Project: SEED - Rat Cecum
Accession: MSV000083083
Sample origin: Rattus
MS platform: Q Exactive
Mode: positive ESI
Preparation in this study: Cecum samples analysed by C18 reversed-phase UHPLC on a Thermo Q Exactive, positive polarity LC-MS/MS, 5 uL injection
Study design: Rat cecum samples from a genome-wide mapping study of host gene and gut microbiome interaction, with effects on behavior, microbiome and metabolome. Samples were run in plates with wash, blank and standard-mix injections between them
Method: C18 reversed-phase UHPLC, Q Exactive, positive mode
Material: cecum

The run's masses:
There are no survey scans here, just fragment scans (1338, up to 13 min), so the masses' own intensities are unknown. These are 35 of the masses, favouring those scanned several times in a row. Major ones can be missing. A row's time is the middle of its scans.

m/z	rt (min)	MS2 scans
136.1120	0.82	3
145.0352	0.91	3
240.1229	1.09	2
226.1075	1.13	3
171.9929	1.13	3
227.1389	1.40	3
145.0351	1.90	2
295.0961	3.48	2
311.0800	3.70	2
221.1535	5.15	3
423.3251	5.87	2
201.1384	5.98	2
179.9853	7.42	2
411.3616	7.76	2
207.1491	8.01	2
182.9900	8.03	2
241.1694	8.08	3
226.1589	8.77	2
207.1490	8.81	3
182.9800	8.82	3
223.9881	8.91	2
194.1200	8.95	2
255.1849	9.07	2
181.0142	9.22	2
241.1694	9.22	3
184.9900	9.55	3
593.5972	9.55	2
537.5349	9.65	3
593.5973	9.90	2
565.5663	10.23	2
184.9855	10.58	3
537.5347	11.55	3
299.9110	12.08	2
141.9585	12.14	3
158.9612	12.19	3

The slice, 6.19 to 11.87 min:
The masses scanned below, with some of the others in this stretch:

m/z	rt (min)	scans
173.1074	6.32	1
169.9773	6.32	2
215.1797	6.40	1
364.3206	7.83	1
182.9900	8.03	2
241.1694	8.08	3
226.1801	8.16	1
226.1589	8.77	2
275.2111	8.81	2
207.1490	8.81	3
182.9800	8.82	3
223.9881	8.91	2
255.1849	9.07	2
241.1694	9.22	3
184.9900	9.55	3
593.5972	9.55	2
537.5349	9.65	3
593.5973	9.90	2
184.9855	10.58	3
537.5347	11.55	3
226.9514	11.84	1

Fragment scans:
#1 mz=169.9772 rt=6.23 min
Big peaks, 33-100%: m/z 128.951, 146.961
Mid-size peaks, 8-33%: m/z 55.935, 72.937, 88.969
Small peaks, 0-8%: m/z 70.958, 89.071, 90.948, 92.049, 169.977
Likely inorganic or metal-containing ion.

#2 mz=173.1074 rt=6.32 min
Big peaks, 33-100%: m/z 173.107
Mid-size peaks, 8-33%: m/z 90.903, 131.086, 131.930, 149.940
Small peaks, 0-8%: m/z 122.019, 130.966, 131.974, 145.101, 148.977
Likely inorganic or metal-containing ion. This scan alone may not settle the call.

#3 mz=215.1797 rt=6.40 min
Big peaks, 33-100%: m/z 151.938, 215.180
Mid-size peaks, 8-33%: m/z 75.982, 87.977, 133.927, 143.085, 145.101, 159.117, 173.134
Ion formula C16H23+; adduct and structure open. This scan alone may not settle the call.

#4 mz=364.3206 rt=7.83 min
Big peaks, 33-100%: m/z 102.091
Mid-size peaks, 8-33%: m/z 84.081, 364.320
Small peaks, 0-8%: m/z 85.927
Ion formula C23H42NO2+; adduct and structure open.
Peak assignments: 364.320 C23H42NO2+ precursor; 102.091 C5H12NO+; 84.081 C5H10N+
Ranked candidates for C23H42NO2 [M]+: 26% benzoxonium chloride, CCCCCCCCCCCC[N+](CCO)(CCO)Cc1ccccc1; 74% other

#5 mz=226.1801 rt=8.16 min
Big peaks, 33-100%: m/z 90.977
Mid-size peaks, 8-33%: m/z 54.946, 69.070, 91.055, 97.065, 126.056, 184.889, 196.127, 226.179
Ion formula probably C13H24NO2+. This scan alone may not settle the call.

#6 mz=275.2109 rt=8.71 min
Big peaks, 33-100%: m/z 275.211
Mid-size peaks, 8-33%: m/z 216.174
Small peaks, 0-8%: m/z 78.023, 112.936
Likely formula C17H26N2O ([M+H]+, ion C17H27N2O+). This scan alone may not settle the call.
Peak assignments: 275.211 C17H27N2O+ precursor; 216.174 C15H22N+ (C2H5NO lost)

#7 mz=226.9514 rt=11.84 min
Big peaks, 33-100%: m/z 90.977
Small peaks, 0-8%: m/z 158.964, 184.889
Likely salt cluster ion.

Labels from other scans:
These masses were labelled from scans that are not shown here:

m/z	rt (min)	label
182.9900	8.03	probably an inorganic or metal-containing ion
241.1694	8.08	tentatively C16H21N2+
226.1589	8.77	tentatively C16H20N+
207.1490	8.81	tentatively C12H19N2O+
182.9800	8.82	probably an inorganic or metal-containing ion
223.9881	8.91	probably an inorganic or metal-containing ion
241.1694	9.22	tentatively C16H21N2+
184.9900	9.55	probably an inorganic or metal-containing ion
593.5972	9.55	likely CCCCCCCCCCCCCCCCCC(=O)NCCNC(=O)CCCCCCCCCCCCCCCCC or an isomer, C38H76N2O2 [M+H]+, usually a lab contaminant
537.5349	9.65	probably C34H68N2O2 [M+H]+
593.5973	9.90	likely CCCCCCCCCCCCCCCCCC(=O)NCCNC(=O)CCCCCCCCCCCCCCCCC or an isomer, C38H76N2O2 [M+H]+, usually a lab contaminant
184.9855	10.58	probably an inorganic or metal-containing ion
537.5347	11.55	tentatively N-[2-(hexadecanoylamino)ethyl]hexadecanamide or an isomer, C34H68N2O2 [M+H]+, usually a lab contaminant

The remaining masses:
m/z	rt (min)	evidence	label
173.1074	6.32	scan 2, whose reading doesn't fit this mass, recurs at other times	unlabelled (perhaps background, or a peak's tail)
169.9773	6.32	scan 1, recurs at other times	probably an inorganic or metal-containing ion (perhaps background, or a peak's tail)
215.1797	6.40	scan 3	probably C16H23+
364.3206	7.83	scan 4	C23H42NO2+
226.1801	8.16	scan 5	tentatively C13H24NO2+
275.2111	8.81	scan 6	probably C17H26N2O [M+H]+
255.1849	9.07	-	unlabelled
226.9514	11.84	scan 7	probably a salt cluster ion